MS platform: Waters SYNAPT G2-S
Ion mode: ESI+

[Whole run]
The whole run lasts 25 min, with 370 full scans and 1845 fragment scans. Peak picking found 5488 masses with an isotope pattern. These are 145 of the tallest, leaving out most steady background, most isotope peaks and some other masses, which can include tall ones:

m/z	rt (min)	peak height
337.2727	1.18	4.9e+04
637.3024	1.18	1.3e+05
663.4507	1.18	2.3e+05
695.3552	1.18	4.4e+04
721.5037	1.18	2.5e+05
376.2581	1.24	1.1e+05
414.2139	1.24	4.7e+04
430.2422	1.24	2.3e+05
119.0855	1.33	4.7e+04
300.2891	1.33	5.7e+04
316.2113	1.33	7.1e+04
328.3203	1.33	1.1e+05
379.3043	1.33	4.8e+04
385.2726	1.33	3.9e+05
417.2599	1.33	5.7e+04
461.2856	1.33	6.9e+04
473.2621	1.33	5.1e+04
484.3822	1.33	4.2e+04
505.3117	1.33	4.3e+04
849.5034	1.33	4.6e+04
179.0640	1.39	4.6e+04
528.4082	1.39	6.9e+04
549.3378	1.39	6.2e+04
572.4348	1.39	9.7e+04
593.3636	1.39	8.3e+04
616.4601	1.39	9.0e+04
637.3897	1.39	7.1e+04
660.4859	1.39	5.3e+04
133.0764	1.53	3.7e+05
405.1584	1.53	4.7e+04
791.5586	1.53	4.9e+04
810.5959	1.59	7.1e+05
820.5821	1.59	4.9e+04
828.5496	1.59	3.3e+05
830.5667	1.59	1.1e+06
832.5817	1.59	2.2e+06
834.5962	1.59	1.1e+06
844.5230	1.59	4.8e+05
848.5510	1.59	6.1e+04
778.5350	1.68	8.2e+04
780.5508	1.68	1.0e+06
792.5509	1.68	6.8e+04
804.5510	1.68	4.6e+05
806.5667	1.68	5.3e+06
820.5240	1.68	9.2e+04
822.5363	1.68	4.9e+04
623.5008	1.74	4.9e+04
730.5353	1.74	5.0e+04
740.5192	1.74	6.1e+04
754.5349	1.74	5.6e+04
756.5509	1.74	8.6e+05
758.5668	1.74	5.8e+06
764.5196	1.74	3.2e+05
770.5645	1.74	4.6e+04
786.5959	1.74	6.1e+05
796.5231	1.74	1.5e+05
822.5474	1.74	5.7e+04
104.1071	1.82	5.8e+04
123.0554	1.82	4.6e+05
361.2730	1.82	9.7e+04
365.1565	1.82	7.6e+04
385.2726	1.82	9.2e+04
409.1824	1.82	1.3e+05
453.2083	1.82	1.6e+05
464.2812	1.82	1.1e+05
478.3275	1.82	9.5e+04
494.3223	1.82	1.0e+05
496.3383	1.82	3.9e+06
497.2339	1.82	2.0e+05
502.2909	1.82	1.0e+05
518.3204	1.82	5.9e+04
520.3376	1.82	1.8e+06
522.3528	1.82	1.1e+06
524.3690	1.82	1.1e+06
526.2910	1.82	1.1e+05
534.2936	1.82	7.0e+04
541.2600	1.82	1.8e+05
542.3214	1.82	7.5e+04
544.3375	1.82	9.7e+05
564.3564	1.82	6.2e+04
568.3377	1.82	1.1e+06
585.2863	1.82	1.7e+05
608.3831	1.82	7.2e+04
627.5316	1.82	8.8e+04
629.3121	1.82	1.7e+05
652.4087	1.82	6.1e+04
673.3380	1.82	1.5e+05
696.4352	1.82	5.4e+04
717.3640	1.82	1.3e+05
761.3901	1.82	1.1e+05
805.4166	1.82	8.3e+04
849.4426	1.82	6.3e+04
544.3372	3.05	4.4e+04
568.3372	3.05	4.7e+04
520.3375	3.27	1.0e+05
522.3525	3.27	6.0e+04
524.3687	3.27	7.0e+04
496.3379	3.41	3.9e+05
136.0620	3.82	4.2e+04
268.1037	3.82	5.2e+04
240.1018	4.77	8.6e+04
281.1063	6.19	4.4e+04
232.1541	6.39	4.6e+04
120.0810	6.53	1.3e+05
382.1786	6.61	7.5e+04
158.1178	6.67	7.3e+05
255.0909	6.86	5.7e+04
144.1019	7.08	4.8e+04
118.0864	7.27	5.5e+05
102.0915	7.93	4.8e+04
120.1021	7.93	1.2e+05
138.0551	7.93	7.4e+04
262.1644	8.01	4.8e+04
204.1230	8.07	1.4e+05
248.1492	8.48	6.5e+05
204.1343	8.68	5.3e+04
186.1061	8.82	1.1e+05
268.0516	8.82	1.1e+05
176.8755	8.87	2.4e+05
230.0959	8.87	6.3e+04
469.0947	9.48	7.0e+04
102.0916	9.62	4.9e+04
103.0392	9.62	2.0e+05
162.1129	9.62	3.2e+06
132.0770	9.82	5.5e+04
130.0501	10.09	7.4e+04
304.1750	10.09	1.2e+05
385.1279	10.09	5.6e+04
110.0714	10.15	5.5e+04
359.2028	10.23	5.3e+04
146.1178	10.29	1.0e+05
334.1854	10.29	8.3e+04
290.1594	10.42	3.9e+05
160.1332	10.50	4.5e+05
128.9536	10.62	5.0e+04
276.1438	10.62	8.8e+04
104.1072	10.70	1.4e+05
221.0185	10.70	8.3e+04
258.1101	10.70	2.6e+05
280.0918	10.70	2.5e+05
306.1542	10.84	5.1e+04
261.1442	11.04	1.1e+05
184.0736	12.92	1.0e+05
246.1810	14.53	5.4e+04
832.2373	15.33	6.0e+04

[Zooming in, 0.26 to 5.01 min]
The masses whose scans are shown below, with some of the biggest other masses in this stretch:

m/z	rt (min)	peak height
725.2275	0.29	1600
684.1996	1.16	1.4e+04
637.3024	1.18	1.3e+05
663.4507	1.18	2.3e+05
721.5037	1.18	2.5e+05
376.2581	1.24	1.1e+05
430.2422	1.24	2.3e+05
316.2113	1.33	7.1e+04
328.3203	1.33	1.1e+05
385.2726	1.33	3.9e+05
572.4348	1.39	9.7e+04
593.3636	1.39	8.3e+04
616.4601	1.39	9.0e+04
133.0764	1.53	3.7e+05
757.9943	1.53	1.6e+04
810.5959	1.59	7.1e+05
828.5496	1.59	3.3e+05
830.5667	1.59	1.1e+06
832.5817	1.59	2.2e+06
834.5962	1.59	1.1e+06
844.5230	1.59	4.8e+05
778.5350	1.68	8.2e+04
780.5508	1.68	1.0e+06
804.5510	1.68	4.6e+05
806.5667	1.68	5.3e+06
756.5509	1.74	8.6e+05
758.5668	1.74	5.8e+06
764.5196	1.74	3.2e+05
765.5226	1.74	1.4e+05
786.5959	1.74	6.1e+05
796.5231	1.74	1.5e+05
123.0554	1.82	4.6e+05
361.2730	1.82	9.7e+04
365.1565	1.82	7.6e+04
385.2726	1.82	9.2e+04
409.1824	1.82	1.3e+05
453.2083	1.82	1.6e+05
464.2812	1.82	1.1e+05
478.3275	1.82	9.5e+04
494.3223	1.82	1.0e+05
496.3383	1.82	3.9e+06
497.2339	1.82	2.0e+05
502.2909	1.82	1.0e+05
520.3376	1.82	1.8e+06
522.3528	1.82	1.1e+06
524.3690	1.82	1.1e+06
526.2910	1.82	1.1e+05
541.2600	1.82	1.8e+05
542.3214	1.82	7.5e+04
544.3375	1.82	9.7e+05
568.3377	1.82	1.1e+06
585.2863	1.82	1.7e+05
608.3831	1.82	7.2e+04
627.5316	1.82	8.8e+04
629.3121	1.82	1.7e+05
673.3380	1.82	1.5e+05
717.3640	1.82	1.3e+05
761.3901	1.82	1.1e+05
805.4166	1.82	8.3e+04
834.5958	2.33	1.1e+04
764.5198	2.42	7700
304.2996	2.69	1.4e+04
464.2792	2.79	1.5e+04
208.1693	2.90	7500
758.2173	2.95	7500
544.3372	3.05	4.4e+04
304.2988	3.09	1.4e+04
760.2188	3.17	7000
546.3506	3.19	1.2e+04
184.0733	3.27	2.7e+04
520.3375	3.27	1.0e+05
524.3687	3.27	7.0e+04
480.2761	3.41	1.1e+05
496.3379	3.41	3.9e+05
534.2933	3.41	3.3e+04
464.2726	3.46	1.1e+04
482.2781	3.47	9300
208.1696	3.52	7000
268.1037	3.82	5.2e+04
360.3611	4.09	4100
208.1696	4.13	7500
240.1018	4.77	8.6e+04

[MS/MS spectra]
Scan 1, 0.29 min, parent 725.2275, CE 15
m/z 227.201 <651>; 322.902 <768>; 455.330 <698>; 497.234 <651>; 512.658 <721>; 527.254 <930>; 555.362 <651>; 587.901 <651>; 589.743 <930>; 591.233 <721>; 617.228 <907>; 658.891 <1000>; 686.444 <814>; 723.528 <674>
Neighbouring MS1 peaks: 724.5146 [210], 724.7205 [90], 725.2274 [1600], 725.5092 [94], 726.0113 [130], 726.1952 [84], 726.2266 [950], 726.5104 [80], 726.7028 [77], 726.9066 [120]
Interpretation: Best ion formula, uncertain: C33H41O18+. Much of the strong signal is not assigned to this ion.

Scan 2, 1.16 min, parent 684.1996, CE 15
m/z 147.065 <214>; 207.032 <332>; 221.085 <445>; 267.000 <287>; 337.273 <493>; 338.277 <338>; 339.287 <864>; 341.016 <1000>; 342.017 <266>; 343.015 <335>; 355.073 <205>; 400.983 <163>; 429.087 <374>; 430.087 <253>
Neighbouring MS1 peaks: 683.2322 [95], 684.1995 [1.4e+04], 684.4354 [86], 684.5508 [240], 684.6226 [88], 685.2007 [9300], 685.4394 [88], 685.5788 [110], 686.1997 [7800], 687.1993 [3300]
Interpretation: Not annotated.

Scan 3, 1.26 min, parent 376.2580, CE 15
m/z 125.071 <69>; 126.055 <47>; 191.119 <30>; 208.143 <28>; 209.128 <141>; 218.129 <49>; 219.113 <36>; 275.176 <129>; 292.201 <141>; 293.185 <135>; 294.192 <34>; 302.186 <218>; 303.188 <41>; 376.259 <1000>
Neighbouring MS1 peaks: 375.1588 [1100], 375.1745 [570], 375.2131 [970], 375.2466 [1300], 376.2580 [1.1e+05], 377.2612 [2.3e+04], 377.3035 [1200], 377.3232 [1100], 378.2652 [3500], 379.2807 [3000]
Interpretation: Ion C21H34N3O3+, likely [M+H]+ of C21H33N3O3; structure open. Likely class: Benzene and substituted derivatives.
Structure candidates for C21H33N3O3 [M+H]+, most likely first: CC(C)(C)C(=O)Nc1cc(NC(=O)C(C)(C)C)cc(NC(=O)C(C)(C)C)c1, p=0.62; something else, p=0.38
Annotated peaks: 376.259 = precursor; 302.186 = C17H24N3O2+; 294.192 = C16H26N2O3+•; 293.185 = C16H25N2O3+; 292.201 = C16H26N3O2+; 275.176 = C16H23N2O2+; 219.113 = C12H15N2O2+; 218.129 = C12H16N3O+; 209.128 = C11H17N2O2+; 191.119 = C11H15N2O+; 126.055 = C6H8NO2+; 125.071 = C6H9N2O+

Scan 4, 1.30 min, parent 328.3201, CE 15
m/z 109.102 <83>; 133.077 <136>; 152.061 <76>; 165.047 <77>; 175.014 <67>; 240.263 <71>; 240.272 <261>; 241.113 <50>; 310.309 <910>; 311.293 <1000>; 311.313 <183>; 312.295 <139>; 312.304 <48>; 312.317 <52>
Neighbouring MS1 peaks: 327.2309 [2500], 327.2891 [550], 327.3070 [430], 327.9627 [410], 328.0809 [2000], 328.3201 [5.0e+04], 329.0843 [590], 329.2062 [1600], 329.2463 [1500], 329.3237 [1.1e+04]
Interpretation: [M+H]+ of C20H41NO2; a weak lead is NAE 18:0, CCCCCCCCCCCCCCCCCC(=O)NCCO or something close to it.
Annotated peaks: 311.293 = C20H39O2+; 310.309 = C20H40NO+; 109.102 = C8H13+

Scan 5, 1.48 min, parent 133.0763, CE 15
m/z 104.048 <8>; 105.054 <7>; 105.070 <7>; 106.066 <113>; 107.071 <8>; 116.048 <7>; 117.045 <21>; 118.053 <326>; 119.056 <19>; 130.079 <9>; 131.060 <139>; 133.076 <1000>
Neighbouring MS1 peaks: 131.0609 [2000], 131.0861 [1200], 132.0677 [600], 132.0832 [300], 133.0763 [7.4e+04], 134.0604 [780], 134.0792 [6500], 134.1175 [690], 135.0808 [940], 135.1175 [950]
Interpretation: Ion C8H9N2+, likely [M+H]+ of C8H8N2; structure open.
Structure candidates for C8H8N2 [M+H]+, most likely first: 5-Methylbenzimidazole, Cc1ccc2nc[nH]c2c1, p=0.52; 4-methyl-1H-benzimidazole, Cc1cccc2[nH]cnc12, p=0.08; something else, p=0.40
Annotated peaks: 133.076 = precursor; 118.053 = C7H6N2+•; 117.045 = C7H5N2+; 106.066 = C7H8N+

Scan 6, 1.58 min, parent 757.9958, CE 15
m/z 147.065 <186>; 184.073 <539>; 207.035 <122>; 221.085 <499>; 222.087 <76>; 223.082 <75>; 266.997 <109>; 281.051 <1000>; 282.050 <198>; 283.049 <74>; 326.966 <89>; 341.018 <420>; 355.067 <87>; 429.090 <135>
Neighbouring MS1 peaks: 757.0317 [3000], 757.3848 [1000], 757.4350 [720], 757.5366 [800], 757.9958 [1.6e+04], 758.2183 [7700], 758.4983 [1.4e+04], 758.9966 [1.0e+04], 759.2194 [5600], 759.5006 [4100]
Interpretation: Likely siloxane background ion. The spectrum may be mixed.

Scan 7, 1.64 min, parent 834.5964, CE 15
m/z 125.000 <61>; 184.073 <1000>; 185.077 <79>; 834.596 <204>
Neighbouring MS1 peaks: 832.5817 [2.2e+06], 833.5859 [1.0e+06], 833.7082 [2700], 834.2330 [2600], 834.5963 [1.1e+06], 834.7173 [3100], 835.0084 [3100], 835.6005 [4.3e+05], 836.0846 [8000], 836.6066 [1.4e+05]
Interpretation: phosphatidylcholine; PC 40:6; C48H84NO8P; [M+H]+.
Annotated peaks: 834.596 = precursor; 184.073 = C5H15NO4P+; 125.000 = C2H6O4P+

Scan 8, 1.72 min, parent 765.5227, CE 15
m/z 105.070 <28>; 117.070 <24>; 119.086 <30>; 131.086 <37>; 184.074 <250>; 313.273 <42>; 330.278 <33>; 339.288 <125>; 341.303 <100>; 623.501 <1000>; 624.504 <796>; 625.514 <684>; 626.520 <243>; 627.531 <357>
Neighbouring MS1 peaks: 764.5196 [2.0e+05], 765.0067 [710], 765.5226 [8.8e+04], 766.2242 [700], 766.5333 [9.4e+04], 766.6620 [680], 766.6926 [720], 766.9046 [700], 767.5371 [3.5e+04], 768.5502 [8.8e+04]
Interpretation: Composition C43H75NO8P+; not identified further. Likely class: Glycerophospholipids. What was isolated is the M+1 isotope of that ion.

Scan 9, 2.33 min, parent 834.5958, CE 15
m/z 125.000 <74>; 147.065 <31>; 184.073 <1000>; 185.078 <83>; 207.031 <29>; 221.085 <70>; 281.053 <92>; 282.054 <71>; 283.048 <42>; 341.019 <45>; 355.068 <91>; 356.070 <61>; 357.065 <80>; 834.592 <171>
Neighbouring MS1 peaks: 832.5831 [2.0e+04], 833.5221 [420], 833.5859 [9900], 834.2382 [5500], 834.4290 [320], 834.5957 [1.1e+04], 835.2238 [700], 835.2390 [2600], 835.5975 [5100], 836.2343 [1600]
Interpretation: Ion C48H85NO8P+, likely [M+H]+ of C48H84NO8P; structure open. Likely class: Glycerophospholipids. The spectrum may be mixed.
Annotated peaks: 834.592 = precursor; 184.073 = C5H15NO4P+; 125.000 = C2H6O4P+

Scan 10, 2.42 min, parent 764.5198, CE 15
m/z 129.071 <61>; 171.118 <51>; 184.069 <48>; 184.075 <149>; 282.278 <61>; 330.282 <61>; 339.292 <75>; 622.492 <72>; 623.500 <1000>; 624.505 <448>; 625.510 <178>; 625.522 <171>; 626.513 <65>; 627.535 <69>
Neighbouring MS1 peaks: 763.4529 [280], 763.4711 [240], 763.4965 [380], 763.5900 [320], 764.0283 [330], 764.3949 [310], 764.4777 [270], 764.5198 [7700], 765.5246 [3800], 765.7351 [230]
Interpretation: Composition C43H75NO8P+; not identified further.

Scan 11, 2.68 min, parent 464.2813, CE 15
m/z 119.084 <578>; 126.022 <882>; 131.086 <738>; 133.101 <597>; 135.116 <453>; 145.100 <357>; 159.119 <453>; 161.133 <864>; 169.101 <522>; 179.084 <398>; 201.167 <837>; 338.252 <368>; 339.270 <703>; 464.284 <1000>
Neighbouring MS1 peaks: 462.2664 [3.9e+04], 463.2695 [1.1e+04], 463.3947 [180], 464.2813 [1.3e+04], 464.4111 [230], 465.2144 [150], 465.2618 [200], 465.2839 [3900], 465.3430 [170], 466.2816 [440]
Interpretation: Composition C26H42NO4S+; not identified further. Likely class: Steroids and steroid derivatives.
Structure candidates, most likely first: CC(CCC(=O)NCCS(=O)(=O)O)C1CCC2C3CC=C4CC(O)CCC4(C)C3CCC12C as [M+H-H2O]+, p=0.21; Taurodeoxycholic acid, CC(CCC(=O)NCCS(=O)(=O)O)C1CCC2C3CCC4CC(O)CCC4(C)C3CC(O)C12C as [M+H-2H2O]+, p=0.05; CC(CCC(=O)NCCS(=O)(=O)O)C1CCC2C3C(O)CC4CC=CCC4(C)C3CCC12C as [M+H-H2O]+ (in silico), p=0.04; something else, p=0.70
Annotated peaks: 464.284 = precursor; 338.252 = C20H36NOS+; 201.167 = C12H25S+; 169.101 = C13H13+; 161.133 = C12H17+; 159.119 = C9H19S+; 145.100 = C11H13+; 135.116 = C10H15+; 133.101 = C10H13+; 131.086 = C10H11+; 126.022 = C2H8NO3S+

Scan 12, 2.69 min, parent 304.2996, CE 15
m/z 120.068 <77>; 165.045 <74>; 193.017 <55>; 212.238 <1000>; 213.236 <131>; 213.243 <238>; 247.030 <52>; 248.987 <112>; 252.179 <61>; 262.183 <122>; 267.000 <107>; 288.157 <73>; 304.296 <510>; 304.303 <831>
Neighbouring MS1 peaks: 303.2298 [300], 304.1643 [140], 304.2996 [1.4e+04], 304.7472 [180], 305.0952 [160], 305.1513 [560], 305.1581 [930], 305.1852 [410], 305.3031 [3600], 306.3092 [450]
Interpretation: [M]+ of C21H38N; a weak lead is Benzododecinium, CCCCCCCCCCCC[N+](C)(C)Cc1ccccc1 or something close to it. Likely class: Benzene and substituted derivatives.
Annotated peaks: 304.303 = precursor; 212.238 = C14H30N+

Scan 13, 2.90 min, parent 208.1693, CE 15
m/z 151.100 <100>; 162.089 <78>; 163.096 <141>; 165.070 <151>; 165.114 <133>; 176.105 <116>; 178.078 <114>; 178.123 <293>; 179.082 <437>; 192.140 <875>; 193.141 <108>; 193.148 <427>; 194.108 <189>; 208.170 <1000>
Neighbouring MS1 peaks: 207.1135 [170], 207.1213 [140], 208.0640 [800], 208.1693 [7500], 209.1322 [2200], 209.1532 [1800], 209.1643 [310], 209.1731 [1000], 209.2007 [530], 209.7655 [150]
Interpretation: Best ion formula, uncertain: C13H22NO+. This scan alone may not settle the call.

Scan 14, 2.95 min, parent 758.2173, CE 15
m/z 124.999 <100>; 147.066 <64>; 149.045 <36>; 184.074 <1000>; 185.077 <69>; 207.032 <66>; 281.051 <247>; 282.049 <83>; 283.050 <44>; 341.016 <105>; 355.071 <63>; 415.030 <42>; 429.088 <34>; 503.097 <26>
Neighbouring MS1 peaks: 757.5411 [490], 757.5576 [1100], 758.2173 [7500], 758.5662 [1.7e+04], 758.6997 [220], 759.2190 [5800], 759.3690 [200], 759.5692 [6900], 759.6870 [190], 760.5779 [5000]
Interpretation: Likely siloxane background ion. This scan alone may not settle the call. The spectrum may be mixed.

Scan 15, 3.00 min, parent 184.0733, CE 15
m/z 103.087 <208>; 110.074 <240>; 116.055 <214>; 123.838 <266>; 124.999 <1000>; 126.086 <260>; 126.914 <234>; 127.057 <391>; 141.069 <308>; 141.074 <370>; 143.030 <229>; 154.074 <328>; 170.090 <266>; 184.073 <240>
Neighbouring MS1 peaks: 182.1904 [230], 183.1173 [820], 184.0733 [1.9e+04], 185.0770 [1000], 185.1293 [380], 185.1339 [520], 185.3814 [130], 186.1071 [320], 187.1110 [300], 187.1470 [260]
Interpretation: Best ion formula, uncertain: C5H15NO4P+. This scan alone may not settle the call. Much of the strong signal is not assigned to this ion.

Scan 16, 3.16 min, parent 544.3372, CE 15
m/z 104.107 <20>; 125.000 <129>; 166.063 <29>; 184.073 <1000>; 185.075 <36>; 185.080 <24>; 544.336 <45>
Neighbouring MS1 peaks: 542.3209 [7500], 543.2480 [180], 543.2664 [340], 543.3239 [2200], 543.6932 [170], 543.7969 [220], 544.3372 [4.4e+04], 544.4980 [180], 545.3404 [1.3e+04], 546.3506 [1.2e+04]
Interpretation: Probably LPC 20:4, C28H50NO7P, as [M+H]+.
Annotated peaks: 544.336 = precursor; 184.073 = C5H15NO4P+; 125.000 = C2H6O4P+

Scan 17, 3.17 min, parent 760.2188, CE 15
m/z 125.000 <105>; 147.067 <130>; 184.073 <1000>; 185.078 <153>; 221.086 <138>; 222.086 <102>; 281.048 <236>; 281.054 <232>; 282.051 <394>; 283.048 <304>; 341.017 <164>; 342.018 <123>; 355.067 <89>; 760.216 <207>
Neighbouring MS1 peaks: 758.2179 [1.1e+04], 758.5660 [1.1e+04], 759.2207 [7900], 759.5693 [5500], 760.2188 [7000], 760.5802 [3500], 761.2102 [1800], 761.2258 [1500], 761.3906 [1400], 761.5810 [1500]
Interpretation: Likely siloxane background ion. This scan alone may not settle the call. The spectrum may be mixed.

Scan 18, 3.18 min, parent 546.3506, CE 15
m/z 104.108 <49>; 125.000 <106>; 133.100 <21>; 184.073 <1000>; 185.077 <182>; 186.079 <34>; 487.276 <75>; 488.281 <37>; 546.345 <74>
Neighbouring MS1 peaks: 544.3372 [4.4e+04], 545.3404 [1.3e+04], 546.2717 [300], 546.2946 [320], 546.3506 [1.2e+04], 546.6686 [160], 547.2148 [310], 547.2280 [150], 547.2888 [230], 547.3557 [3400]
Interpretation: Fragments are those of a lysophosphatidylcholine. Mass fits LPC 20:3, C28H52NO7P, as [M+H]+. The chain is known only by its carbons and double bonds.
Annotated peaks: 184.073 = C5H15NO4P+; 125.000 = C2H6O4P+; 104.108 = C5H14NO+

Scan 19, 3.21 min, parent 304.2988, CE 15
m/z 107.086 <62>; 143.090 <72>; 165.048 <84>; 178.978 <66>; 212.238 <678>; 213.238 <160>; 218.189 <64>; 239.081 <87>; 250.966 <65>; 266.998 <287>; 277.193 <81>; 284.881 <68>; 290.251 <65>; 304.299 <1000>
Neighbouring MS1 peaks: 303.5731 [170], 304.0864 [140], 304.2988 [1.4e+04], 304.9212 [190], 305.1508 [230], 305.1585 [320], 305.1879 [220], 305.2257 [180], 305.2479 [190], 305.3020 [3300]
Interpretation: [M]+ of C21H38N; a weak lead is Benzododecinium, CCCCCCCCCCCC[N+](C)(C)Cc1ccccc1 or something close to it.

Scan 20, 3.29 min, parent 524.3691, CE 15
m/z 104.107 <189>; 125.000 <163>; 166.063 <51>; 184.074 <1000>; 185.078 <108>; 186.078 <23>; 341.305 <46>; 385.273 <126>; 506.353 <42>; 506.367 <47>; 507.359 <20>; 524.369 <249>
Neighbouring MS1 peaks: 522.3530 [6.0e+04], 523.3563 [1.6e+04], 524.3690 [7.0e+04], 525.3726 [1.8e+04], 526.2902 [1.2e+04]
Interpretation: Level 3: LPC 18:0 | C26H54NO7P | [M+H]+. Branching and the place of the chain on the backbone are not determined.
Annotated peaks: 524.369 = precursor; 385.273 = C18H42O6P+; 341.305 = C21H41O3+; 184.074 = C5H15NO4P+; 166.063 = C5H13NO3P+; 125.000 = C2H6O4P+; 104.107 = C5H14NO+

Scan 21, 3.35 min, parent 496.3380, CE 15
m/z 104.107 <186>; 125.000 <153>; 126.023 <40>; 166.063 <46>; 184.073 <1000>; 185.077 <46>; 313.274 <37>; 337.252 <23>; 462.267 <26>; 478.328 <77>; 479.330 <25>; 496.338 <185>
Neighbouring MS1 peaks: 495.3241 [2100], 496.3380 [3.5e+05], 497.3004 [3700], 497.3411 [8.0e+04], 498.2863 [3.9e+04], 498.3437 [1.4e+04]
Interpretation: [M+H]+ of LPC 16:0, C24H50NO7P (rule-based lipid annotation).
Annotated peaks: 496.338 = precursor; 478.328 = C24H49NO6P+; 184.073 = C5H15NO4P+; 166.063 = C5H13NO3P+; 125.000 = C2H6O4P+; 104.107 = C5H14NO+

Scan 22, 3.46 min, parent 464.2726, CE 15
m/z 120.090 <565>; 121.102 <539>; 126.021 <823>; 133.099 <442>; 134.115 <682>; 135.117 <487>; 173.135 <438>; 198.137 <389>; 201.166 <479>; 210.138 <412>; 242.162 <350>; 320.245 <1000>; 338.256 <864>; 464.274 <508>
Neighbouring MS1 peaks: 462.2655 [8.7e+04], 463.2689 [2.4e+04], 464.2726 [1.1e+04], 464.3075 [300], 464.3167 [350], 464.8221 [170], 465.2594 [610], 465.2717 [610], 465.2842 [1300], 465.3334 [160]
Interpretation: Fragments with one fitting formula: 135.117 C10H15+, 121.102 C9H13+.

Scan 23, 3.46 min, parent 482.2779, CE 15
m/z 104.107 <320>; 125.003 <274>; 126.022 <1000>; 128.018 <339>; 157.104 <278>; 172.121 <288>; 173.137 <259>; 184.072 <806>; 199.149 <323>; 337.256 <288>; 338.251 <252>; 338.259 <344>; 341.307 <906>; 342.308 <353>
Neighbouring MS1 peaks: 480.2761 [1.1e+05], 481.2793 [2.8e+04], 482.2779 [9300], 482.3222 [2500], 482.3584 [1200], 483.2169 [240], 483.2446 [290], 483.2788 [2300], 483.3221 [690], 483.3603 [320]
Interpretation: Fragments with one fitting formula: 104.107 C5H14NO+.

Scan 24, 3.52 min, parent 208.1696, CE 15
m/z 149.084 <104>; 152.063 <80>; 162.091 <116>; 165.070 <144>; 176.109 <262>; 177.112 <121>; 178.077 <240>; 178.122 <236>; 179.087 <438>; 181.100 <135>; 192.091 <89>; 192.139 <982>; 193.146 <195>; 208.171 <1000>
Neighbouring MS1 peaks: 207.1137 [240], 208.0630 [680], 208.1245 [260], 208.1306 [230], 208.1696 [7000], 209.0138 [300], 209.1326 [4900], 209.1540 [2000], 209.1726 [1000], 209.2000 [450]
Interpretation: Ion C13H22NO+, likely [M+H]+ of C13H21NO; structure open.

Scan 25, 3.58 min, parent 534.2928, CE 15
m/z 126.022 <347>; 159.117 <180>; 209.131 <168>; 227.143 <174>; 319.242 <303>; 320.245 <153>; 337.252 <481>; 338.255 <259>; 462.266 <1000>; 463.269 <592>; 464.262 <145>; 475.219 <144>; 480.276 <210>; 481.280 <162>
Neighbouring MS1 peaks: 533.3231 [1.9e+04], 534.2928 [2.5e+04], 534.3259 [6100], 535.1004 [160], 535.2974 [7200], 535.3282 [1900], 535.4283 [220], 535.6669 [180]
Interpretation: This mass peaks at the same time as that of scan 21, and together they fit one molecule, C24H50NO7P, as [M+H]+ there and [M+K]+ here. So this ion is probably C24H50KNO7P+.

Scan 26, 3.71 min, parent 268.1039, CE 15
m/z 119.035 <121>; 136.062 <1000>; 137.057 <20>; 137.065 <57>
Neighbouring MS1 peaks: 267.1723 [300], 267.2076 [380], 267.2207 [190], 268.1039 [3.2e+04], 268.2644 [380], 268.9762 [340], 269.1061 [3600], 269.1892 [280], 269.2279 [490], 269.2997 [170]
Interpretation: [M+H]+ of C10H13N5O4; best candidate, uncertain: Adenosine, Nc1ncnc2c1ncn2C1OC(CO)C(O)C1O.
Structure candidates for C10H13N5O4 [M+H]+, most likely first: Adenosine, Nc1ncnc2c1ncn2C1OC(CO)C(O)C1O, p=0.56; something else, p=0.44
Annotated peaks: 136.062 = C5H6N5+; 119.035 = C5H3N4+

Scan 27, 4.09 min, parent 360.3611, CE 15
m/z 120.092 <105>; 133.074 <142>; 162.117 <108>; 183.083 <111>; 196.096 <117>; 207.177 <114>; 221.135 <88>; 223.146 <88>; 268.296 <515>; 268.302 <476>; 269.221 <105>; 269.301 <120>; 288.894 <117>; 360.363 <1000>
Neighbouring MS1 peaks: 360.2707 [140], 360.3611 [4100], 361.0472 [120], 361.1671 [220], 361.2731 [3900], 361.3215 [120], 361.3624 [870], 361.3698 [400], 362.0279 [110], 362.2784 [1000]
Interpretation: Best ion formula, uncertain: C25H46N+.

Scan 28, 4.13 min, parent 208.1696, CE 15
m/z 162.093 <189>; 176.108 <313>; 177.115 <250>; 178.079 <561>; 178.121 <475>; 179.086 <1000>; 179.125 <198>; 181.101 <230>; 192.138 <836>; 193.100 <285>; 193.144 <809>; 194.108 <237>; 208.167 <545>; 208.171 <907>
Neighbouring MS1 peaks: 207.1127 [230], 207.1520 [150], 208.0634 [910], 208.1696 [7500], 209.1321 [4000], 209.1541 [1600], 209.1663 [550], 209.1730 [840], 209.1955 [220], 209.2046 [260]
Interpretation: Ion C13H22NO+, likely [M+H]+ of C13H21NO; structure open. Much of the strong signal is not assigned to this ion.

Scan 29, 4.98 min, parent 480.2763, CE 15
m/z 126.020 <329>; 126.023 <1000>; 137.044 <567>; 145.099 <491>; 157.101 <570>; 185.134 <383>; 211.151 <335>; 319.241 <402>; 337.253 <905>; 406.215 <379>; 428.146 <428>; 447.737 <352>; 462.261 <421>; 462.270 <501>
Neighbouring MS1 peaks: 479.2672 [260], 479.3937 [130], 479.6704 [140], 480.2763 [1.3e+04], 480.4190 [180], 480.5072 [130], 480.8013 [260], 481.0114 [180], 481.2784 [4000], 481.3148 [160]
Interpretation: Best ion formula, uncertain: C26H42NO5S+.

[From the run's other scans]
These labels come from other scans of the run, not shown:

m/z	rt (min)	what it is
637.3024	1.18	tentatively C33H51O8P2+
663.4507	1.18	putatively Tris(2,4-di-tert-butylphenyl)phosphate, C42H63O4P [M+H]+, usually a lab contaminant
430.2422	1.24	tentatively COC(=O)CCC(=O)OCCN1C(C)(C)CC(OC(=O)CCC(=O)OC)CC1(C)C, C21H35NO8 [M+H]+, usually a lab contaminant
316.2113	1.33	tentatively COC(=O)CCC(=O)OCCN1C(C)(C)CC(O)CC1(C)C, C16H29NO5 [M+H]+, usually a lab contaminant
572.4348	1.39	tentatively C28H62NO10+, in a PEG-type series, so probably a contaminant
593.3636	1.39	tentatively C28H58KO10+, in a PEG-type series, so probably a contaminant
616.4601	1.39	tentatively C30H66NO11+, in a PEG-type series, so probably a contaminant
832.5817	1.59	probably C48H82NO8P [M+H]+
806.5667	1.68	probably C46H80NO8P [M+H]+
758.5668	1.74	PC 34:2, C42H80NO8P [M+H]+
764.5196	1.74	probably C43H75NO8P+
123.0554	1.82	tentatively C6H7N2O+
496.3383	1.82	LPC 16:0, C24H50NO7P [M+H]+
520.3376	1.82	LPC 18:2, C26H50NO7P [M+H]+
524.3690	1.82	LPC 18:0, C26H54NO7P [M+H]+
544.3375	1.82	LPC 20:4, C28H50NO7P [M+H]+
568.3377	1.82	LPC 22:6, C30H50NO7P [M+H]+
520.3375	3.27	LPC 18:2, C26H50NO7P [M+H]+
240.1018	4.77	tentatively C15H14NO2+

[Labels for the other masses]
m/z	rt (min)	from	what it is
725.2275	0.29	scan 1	tentatively C33H41O18+ (the spectrum may be mixed)
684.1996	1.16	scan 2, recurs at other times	not assigned (perhaps background, or a peak's tail)
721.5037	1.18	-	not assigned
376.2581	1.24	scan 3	probably C21H33N3O3 [M+H]+
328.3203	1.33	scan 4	tentatively NAE 18:0 or an isomer, C20H41NO2 [M+H]+
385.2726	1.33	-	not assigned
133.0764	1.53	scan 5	probably C8H8N2 [M+H]+
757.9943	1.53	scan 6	probably a siloxane background ion, in a PEG-type series, so probably a contaminant
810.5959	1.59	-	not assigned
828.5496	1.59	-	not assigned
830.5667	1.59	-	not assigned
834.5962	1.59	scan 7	PC 40:6, C48H84NO8P [M+H]+
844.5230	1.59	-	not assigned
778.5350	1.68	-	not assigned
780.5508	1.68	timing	probably [M+Na]+ of the molecule that gives 758.5668 (PC 34:2)
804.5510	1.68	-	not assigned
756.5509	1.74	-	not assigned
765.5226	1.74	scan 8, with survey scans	probably an isotope peak of 764.5196
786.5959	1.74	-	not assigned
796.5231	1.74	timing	probably [M+K]+ of the molecule that gives 758.5668 (PC 34:2)
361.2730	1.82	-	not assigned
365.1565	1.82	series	probably a PEG-type polymer or detergent, in a series 44.026 Da apart in neutral mass
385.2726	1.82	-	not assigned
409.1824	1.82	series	probably a PEG-type polymer or detergent, in a series 44.026 Da apart in neutral mass
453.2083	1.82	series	probably a PEG-type polymer or detergent, in a series 44.026 Da apart in neutral mass
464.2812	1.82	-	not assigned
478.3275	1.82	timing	probably [M+H-H2O]+ of the molecule that gives 496.3383 (LPC 16:0)
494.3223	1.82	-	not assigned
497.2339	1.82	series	probably a PEG-type polymer or detergent, in a series 44.026 Da apart in neutral mass
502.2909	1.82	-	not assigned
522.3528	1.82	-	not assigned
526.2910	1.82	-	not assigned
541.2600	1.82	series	probably a PEG-type polymer or detergent, in a series 44.026 Da apart in neutral mass
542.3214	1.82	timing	probably [M+Na]+ of the molecule that gives 520.3376 (LPC 18:2)
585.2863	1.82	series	probably a PEG-type polymer or detergent, in a series 44.026 Da apart in neutral mass
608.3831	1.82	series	probably a PEG-type polymer or detergent, in a series 44.026 Da apart in neutral mass
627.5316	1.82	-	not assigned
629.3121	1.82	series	probably a PEG-type polymer or detergent, in a series 44.026 Da apart in neutral mass
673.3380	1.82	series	probably a PEG-type polymer or detergent, in a series 44.026 Da apart in neutral mass
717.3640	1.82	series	probably a PEG-type polymer or detergent, in a series 44.026 Da apart in neutral mass
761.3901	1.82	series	probably a PEG-type polymer or detergent, in a series 44.026 Da apart in neutral mass
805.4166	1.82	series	probably a PEG-type polymer or detergent, in a series 44.026 Da apart in neutral mass
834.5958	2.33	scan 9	probably C48H84NO8P [M+H]+ (the spectrum may be mixed)
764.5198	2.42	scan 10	probably C43H75NO8P+
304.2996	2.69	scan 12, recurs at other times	tentatively Benzododecinium or an isomer, C21H38N [M]+, usually a lab contaminant (perhaps background, or a peak's tail)
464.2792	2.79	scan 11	C26H42NO4S+
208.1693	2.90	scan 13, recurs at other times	tentatively C13H22NO+ (perhaps background, or a peak's tail)
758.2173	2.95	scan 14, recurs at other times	probably a siloxane background ion (perhaps background, or a peak's tail)
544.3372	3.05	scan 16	likely LPC 20:4, C28H50NO7P [M+H]+
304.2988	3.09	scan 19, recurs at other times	tentatively Benzododecinium or an isomer, C21H38N [M]+, usually a lab contaminant (perhaps background, or a peak's tail)
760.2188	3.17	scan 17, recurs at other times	probably a siloxane background ion (perhaps background, or a peak's tail)
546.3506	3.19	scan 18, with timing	LPC 20:3, C28H52NO7P [M+H]+, though it may just be [M+Na]+ of the molecule that gives 524.3687 (LPC 18:0)
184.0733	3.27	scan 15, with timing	C5H15NO4P+, probably an in-source fragment of the molecule that gives 524.3687 (LPC 18:0)
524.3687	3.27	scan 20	LPC 18:0, C26H54NO7P [M+H]+
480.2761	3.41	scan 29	tentatively C26H42NO5S+
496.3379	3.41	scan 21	LPC 16:0, C24H50NO7P [M+H]+
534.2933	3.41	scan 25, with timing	probably [M+K]+ of the molecule that gives 496.3379 (LPC 16:0)
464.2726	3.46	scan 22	not assigned
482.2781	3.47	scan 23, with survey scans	probably an isotope peak of 480.2761
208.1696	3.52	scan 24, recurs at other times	probably C13H21NO [M+H]+ (perhaps background, or a peak's tail)
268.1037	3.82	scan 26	tentatively Adenosine, C10H13N5O4 [M+H]+
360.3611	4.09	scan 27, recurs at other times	tentatively C25H46N+ (perhaps background, or a peak's tail)
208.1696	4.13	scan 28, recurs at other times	probably C13H21NO [M+H]+ (the spectrum may be mixed) (perhaps background, or a peak's tail)

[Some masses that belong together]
- At 1.74 min, 3 masses probably come from one molecule, PC 34:2 (C42H80NO8P): 758.5668 [M+H]+, 780.5508 [M+Na]+ and 796.5231 [M+K]+.
- At 1.82 min, 2 masses probably come from one molecule, LPC 16:0 (C24H50NO7P): 496.3383 [M+H]+ and 478.3275 [M+H-H2O]+.
- At 1.82 min, 2 masses probably come from one molecule, LPC 18:2 (C26H50NO7P): 520.3376 [M+H]+ and 542.3214 [M+Na]+.
- At 3.27 min, 2 masses probably come from one molecule, LPC 18:0 (C26H54NO7P): 524.3687 [M+H]+ and 184.0733 fragment.
- At 3.41 min, 2 masses probably come from one molecule, LPC 16:0 (C24H50NO7P): 496.3379 [M+H]+ and 534.2933 [M+K]+.